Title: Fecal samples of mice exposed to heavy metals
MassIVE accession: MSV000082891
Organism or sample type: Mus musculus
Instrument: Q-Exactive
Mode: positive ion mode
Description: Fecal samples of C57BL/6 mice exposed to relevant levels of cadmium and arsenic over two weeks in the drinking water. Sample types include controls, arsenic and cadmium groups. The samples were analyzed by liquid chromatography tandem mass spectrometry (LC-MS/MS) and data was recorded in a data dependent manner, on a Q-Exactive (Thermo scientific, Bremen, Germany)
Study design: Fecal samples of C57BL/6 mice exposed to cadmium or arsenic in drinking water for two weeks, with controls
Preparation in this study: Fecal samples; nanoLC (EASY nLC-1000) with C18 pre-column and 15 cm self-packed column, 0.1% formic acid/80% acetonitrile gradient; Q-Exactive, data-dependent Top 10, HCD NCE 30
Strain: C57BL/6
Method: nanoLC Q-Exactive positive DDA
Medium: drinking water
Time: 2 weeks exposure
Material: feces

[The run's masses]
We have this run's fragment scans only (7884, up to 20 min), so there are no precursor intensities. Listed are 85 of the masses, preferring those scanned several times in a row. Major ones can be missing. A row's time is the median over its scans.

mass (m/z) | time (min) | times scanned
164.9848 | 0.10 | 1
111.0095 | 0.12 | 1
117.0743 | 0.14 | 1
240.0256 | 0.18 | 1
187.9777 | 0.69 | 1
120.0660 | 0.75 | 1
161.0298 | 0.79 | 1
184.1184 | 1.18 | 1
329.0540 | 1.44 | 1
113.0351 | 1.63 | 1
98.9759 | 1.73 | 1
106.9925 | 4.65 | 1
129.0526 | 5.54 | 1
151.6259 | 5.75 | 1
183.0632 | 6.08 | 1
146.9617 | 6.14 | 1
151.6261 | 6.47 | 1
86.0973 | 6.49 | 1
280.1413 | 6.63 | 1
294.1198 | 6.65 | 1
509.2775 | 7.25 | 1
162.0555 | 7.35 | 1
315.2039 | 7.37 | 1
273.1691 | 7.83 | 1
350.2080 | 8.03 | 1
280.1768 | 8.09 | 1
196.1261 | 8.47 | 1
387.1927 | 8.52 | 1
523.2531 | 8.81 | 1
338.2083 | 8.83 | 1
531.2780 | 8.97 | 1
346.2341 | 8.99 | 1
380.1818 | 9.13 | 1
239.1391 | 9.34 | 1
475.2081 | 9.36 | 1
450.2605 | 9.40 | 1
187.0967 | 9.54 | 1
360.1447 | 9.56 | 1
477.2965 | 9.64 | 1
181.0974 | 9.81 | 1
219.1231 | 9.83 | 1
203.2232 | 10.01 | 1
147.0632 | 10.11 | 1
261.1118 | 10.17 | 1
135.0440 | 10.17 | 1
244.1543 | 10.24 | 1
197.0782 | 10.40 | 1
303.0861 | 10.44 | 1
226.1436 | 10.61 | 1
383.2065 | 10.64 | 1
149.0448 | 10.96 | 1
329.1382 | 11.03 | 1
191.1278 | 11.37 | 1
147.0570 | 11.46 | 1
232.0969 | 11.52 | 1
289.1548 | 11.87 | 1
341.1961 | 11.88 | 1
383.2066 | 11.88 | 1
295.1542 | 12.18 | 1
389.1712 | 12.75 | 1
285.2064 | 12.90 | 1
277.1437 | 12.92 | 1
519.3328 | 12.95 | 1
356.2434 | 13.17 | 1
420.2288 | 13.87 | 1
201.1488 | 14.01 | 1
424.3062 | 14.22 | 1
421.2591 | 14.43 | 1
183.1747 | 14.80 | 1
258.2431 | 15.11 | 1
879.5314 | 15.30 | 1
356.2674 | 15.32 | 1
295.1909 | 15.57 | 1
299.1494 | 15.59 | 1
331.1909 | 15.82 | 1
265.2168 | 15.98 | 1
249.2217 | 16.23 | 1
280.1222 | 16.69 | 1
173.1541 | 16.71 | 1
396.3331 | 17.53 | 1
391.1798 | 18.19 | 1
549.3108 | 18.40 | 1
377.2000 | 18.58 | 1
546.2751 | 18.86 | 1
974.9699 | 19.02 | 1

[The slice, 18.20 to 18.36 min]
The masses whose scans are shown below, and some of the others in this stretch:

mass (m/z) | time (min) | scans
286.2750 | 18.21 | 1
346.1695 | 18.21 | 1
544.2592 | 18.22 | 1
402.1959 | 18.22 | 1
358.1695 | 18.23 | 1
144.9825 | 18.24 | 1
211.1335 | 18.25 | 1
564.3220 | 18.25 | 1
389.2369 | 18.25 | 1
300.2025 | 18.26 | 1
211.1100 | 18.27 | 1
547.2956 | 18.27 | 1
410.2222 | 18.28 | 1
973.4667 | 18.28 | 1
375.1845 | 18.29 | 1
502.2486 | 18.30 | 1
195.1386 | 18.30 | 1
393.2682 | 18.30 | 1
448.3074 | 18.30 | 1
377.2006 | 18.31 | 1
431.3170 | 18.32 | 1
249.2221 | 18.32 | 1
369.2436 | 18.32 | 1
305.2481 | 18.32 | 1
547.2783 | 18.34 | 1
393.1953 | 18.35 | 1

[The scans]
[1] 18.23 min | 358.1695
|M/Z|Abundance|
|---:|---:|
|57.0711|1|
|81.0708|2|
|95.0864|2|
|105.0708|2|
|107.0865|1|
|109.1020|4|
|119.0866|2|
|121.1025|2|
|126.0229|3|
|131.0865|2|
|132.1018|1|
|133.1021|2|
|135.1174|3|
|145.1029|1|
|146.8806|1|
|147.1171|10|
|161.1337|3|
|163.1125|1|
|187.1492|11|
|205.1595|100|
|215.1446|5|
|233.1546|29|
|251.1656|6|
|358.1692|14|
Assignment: The ion is C17H28NO5S+.
Annotated peaks:
- 358.1692: precursor
- 251.1656: C15H23O3+
- 233.1546: C15H21O2+
- 215.1446: C15H19O+
- 205.1595: C14H21O+
- 187.1492: C14H19+
- 147.1171: C11H15+
- 109.1020: C8H13+

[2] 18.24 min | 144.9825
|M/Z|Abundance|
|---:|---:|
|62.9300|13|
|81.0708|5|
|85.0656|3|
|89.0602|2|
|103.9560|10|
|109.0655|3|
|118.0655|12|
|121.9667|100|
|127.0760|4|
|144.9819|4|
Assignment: Formula: undetermined. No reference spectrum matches.

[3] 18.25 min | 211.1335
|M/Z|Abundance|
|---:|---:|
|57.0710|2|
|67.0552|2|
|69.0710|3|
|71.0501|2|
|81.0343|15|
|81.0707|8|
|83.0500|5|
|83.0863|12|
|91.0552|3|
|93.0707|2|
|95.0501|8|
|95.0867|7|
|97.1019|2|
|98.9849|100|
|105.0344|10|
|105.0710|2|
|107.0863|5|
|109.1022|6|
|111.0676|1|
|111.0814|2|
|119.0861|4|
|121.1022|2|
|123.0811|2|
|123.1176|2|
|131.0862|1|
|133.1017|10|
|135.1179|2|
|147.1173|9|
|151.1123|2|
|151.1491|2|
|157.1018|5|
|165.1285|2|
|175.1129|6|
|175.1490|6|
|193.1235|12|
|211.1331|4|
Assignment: Likely formula C12H18O3 ([M+H]+, ion C12H19O3+). Much of the strong signal is not assigned to this ion.

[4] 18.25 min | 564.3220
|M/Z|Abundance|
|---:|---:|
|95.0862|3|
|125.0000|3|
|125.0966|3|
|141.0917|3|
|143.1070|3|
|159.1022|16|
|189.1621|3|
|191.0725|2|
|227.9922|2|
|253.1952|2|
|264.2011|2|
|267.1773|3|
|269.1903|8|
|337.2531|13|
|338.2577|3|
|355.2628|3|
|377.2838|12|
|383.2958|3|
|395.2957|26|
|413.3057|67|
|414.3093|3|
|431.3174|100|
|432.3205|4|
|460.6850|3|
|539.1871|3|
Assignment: Ion formula probably C27H50NO9S+.

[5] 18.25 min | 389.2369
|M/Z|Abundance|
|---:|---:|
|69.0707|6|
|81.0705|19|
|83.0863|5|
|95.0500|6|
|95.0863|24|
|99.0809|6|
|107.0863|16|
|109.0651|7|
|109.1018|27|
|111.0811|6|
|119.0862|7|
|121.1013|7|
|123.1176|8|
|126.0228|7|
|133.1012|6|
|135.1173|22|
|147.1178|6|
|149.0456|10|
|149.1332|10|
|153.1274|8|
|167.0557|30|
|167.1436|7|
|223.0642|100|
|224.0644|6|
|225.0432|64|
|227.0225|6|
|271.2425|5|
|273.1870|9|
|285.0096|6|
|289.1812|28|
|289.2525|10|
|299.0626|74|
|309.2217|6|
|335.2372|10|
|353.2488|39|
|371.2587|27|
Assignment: Reads as siloxane background ion.

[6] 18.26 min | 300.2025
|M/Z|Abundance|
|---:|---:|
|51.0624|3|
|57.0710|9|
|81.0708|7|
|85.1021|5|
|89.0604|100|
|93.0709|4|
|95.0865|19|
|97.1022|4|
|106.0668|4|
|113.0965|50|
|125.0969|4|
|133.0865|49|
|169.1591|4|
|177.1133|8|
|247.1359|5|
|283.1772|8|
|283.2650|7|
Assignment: Likely Hexaethylene glycol, OCCOCCOCCOCCOCCOCCO (C12H26O7, [M+NH4]+).
Structure candidates for C12H26O7 [M+NH4]+, most likely first:
- Hexaethylene glycol, OCCOCCOCCOCCOCCOCCO 0.87
- other 0.13
Annotated peaks:
- 283.1772: C12H27O7+ (NH3 lost)
- 169.1591: C11H21O+
- 133.0865: C6H13O3+ (*CCOCCOCCO)
- 125.0969: C8H13O+
- 113.0965: C7H13O+
- 97.1022: C7H13+
- 95.0865: C7H11+
- 89.0604: C4H9O2+ (*CCOCCO)
- 85.1021: C6H13+
- 81.0708: C6H9+
- 57.0710: C4H9+

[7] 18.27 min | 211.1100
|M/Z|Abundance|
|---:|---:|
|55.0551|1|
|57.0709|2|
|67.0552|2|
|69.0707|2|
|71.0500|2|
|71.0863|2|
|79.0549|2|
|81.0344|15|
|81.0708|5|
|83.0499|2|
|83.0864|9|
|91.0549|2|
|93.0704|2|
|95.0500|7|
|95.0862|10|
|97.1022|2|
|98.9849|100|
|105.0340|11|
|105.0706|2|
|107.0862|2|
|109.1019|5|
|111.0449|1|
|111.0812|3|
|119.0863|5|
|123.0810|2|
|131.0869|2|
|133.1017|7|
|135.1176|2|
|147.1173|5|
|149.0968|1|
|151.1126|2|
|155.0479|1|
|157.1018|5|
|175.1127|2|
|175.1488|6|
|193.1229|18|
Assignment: [M+H]+ of C8H19O4P; a weak lead is Di-n-butyl phosphate, CCCCOP(=O)(O)OCCCC or something close to it.
Structure candidates for C8H19O4P [M+H]+, most likely first:
- Di-n-butyl phosphate, CCCCOP(=O)(O)OCCCC 0.37
- other 0.63
Annotated peaks:
- 109.1019: C8H13+
- 98.9849: H4O4P+
- 95.0862: C7H11+
- 95.0500: C6H7O+
- 83.0864: C6H11+
- 81.0708: C6H9+
- 81.0344: C5H5O+

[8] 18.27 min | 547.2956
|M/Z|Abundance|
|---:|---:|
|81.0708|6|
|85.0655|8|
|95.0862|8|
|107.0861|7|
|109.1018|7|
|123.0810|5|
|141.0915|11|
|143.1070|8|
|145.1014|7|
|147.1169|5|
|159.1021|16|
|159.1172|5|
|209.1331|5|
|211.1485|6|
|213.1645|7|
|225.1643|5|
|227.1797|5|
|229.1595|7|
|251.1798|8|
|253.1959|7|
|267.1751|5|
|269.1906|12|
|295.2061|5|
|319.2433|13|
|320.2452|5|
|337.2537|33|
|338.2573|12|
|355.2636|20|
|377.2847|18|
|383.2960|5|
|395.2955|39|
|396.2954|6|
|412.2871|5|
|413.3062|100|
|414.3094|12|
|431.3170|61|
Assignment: Likely formula C27H46O9S ([M+H]+, ion C27H47O9S+).

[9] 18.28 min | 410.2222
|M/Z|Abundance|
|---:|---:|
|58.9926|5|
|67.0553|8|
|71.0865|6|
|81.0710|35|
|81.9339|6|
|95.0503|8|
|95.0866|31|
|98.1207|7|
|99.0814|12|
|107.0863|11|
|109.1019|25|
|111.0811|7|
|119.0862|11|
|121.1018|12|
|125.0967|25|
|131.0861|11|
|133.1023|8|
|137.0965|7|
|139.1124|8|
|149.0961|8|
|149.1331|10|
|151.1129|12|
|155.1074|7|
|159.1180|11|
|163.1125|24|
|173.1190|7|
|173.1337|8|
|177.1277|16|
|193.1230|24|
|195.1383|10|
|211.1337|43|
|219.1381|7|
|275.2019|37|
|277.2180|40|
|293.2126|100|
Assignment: By mass alone: 173.1337 C13H17+, 163.1125 C11H15O+, 159.1180 C12H15+, 155.1074 C9H15O2+, 151.1129 C10H15O+, 149.1331 C11H17+, 139.1124 C9H15O+, 133.1023 C10H13+, 131.0861 C10H11+, 125.0967 C8H13O+, 121.1018 C9H13+, 119.0862 C9H11+, 111.0811 C7H11O+, 109.1019 C8H13+, 107.0863 C8H11+, 99.0814 C6H11O+, 95.0866 C7H11+, 95.0503 C6H7O+, 81.0710 C6H9+, 71.0865 C5H11+, 67.0553 C5H7+. Formula: undetermined. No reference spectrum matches.

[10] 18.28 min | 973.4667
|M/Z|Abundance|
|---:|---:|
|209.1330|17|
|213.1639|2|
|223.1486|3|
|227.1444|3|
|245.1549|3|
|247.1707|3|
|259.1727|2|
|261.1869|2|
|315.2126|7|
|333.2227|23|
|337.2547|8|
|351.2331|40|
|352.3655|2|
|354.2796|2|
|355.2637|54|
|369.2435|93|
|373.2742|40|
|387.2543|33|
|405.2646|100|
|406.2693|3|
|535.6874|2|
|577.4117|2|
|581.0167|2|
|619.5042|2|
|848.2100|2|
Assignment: Ion formula probably C48H77O16S2+. This ion alone may not settle the call.
Annotated peaks:
- 387.2543: C24H35O4+
- 373.2742: C24H37O3+
- 369.2435: C24H33O3+
- 355.2637: C24H35O2+
- 351.2331: C24H31O2+
- 337.2547: C24H33O+
- 333.2227: C24H29O+
- 315.2126: C24H27+
- 209.1330: C16H17+

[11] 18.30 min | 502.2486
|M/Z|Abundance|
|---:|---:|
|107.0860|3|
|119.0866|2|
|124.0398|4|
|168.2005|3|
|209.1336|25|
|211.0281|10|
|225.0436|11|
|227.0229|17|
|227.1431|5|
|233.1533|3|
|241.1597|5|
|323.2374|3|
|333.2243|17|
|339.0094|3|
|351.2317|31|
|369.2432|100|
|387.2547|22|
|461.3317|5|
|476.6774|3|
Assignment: Ion formula probably C24H40NO8S+.

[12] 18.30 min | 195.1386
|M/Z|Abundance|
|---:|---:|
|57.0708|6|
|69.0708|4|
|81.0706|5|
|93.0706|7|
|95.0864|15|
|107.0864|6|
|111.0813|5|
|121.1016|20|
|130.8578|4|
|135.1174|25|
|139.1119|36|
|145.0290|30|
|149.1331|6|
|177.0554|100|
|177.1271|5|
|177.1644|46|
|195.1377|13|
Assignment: Likely formula C12H18O2 ([M+H]+, ion C12H19O2+). Much of the strong signal is not assigned to this ion.

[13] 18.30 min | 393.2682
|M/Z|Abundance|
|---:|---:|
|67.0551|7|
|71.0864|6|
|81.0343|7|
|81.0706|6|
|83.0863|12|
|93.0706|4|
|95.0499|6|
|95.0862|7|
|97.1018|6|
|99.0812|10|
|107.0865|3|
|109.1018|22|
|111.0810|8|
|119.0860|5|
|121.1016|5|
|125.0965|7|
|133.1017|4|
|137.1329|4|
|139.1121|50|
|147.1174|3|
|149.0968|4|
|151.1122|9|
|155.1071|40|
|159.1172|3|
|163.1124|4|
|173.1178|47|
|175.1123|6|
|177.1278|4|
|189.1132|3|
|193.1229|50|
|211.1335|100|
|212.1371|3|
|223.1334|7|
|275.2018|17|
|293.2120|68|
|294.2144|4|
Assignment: Tentative formulas, best first: C20H41O5S+, score 0.80. If right, neutral C20H40O5S, [M+H]+. Under C20H41O5S+: fragments: 293.2120 C18H29O3+, 275.2018 C18H27O2+, 211.1335 C12H19O3+, 193.1229 C12H17O2+, 177.1278 C12H17O+, 175.1123 C12H15O+, 173.1178 C9H17O3+, 155.1071 C9H15O2+, 151.1122 C10H15O+, 139.1121 C9H15O+, 133.1017 C10H13+, 125.0965 C8H13O+, 121.1016 C9H13+, 119.0860 C9H11+, 111.0810 C7H11O+, 109.1018 C8H13+, 99.0812 C6H11O+, 97.1018 C7H13+, 95.0862 C7H11+, 95.0499 C6H7O+, 83.0863 C6H11+, 81.0706 C6H9+, 81.0343 C5H5O+, 71.0864 C5H11+, 67.0551 C5H7+. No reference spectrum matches.

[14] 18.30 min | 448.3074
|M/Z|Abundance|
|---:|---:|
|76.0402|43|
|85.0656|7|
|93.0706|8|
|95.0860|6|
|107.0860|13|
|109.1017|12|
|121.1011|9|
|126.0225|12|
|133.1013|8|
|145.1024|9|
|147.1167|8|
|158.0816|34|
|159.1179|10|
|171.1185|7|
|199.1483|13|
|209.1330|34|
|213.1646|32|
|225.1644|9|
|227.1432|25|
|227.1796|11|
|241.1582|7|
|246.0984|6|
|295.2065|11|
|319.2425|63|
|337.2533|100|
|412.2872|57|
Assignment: Level 4: C26H42NO5+.
Annotated peaks:
- 412.2872: C26H38NO3+ (2 H2O lost)
- 337.2533: C24H33O+
- 319.2425: C24H31+
- 227.1796: C17H23+
- 227.1432: C16H19O+
- 225.1644: C17H21+
- 213.1646: C16H21+
- 209.1330: C16H17+
- 199.1483: C15H19+
- 171.1185: C13H15+
- 159.1179: C12H15+
- 158.0816: C7H12NO3+
- 147.1167: C11H15+
- 145.1024: C11H13+
- 133.1013: C10H13+
- 121.1011: C9H13+
- 109.1017: C8H13+
- 107.0860: C8H11+
- 95.0860: C7H11+
- 93.0706: C7H9+
- 85.0656: C5H9O+
- 76.0402: C2H6NO2+

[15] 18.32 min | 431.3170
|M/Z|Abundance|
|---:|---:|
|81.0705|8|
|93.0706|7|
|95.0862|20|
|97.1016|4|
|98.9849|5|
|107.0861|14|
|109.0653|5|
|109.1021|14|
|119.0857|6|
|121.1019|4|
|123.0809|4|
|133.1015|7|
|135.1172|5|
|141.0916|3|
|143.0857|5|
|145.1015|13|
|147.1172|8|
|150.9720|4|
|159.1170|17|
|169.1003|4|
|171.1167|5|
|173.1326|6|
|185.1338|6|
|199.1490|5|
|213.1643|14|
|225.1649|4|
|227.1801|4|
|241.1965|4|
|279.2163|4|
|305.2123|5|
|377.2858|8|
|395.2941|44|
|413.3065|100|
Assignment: The ion is C27H43O4+.
Annotated peaks:
- 413.3065: C27H41O3+ (H2O lost)
- 377.2858: C27H37O+ (3 H2O lost)
- 305.2123: C19H29O3+
- 227.1801: C17H23+
- 225.1649: C17H21+
- 213.1643: C16H21+
- 199.1490: C15H19+
- 185.1338: C14H17+
- 173.1326: C13H17+
- 171.1167: C13H15+
- 159.1170: C12H15+
- 147.1172: C11H15+
- 145.1015: C11H13+
- 143.0857: C11H11+
- 135.1172: C10H15+
- 133.1015: C10H13+
- 121.1019: C9H13+
- 119.0857: C9H11+
- 109.1021: C8H13+
- 109.0653: C7H9O+
- 107.0861: C8H11+
- 97.1016: C7H13+
- 95.0862: C7H11+
- 93.0706: C7H9+
- 81.0705: C6H9+

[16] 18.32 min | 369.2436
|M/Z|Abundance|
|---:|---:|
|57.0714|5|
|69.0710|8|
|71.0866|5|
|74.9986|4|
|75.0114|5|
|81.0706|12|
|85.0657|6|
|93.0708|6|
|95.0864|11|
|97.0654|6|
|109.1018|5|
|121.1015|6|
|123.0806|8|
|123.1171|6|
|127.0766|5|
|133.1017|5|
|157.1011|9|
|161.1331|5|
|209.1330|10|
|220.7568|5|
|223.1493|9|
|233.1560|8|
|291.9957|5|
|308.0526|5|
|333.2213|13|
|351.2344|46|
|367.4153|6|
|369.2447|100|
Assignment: The ion is C24H33O3+.
Annotated peaks:
- 369.2447: precursor
- 351.2344: C24H31O2+ (H2O lost)
- 333.2213: C24H29O+ (2 H2O lost)
- 223.1493: C17H19+
- 209.1330: C16H17+
- 161.1331: C12H17+
- 157.1011: C12H13+
- 133.1017: C10H13+
- 127.0766: C7H11O2+
- 123.1171: C9H15+
- 123.0806: C8H11O+
- 121.1015: C9H13+
- 109.1018: C8H13+
- 97.0654: C6H9O+
- 95.0864: C7H11+
- 93.0708: C7H9+
- 85.0657: C5H9O+
- 81.0706: C6H9+
- 71.0866: C5H11+
- 69.0710: C5H9+

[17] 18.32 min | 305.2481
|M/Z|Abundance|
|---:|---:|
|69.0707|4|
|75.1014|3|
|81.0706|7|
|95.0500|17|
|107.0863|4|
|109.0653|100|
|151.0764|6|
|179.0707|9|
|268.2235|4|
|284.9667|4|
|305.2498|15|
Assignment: Ion formula probably C20H33O2+.
Annotated peaks:
- 305.2498: precursor
- 151.0764: C9H11O2+
- 109.0653: C7H9O+
- 107.0863: C8H11+
- 95.0500: C6H7O+
- 81.0706: C6H9+

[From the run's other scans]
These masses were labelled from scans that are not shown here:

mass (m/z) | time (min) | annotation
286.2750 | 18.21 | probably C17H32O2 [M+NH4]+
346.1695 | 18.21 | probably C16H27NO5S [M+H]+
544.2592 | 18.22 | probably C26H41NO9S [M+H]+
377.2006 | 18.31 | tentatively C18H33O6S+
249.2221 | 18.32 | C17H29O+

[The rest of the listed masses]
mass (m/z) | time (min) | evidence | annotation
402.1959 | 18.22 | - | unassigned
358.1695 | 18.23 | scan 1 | C17H28NO5S+
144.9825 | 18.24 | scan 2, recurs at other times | unassigned (perhaps background, or a peak's tail)
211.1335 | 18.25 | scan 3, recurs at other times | probably C12H18O3 [M+H]+ (the spectrum may be mixed) (perhaps background, or a peak's tail)
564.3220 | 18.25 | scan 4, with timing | probably [M+NH4]+ of the molecule that gives 547.2956 (C27H46O9S)
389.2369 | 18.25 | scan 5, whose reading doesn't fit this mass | unassigned
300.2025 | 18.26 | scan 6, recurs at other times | likely Hexaethylene glycol, C12H26O7 [M+NH4]+, usually a lab contaminant (perhaps background, or a peak's tail)
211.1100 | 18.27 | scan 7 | tentatively Di-n-butyl phosphate or an isomer, C8H19O4P [M+H]+, usually a lab contaminant
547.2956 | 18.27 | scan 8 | probably C27H46O9S [M+H]+
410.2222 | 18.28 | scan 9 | unassigned
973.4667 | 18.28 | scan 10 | tentatively C48H77O16S2+
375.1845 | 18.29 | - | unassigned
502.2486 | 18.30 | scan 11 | tentatively C24H40NO8S+
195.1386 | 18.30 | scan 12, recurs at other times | probably C12H18O2 [M+H]+ (the spectrum may be mixed) (perhaps background, or a peak's tail)
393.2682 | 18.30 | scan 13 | unassigned
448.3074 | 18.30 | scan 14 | C26H42NO5+
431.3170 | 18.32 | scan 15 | C27H43O4+
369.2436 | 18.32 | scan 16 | C24H33O3+
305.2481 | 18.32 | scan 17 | tentatively C20H33O2+
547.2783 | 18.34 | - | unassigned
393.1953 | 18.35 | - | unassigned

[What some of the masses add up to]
- At 18.27 min, 2 masses probably come from one molecule, C27H46O9S: 547.2956 [M+H]+ and 564.3220 [M+NH4]+.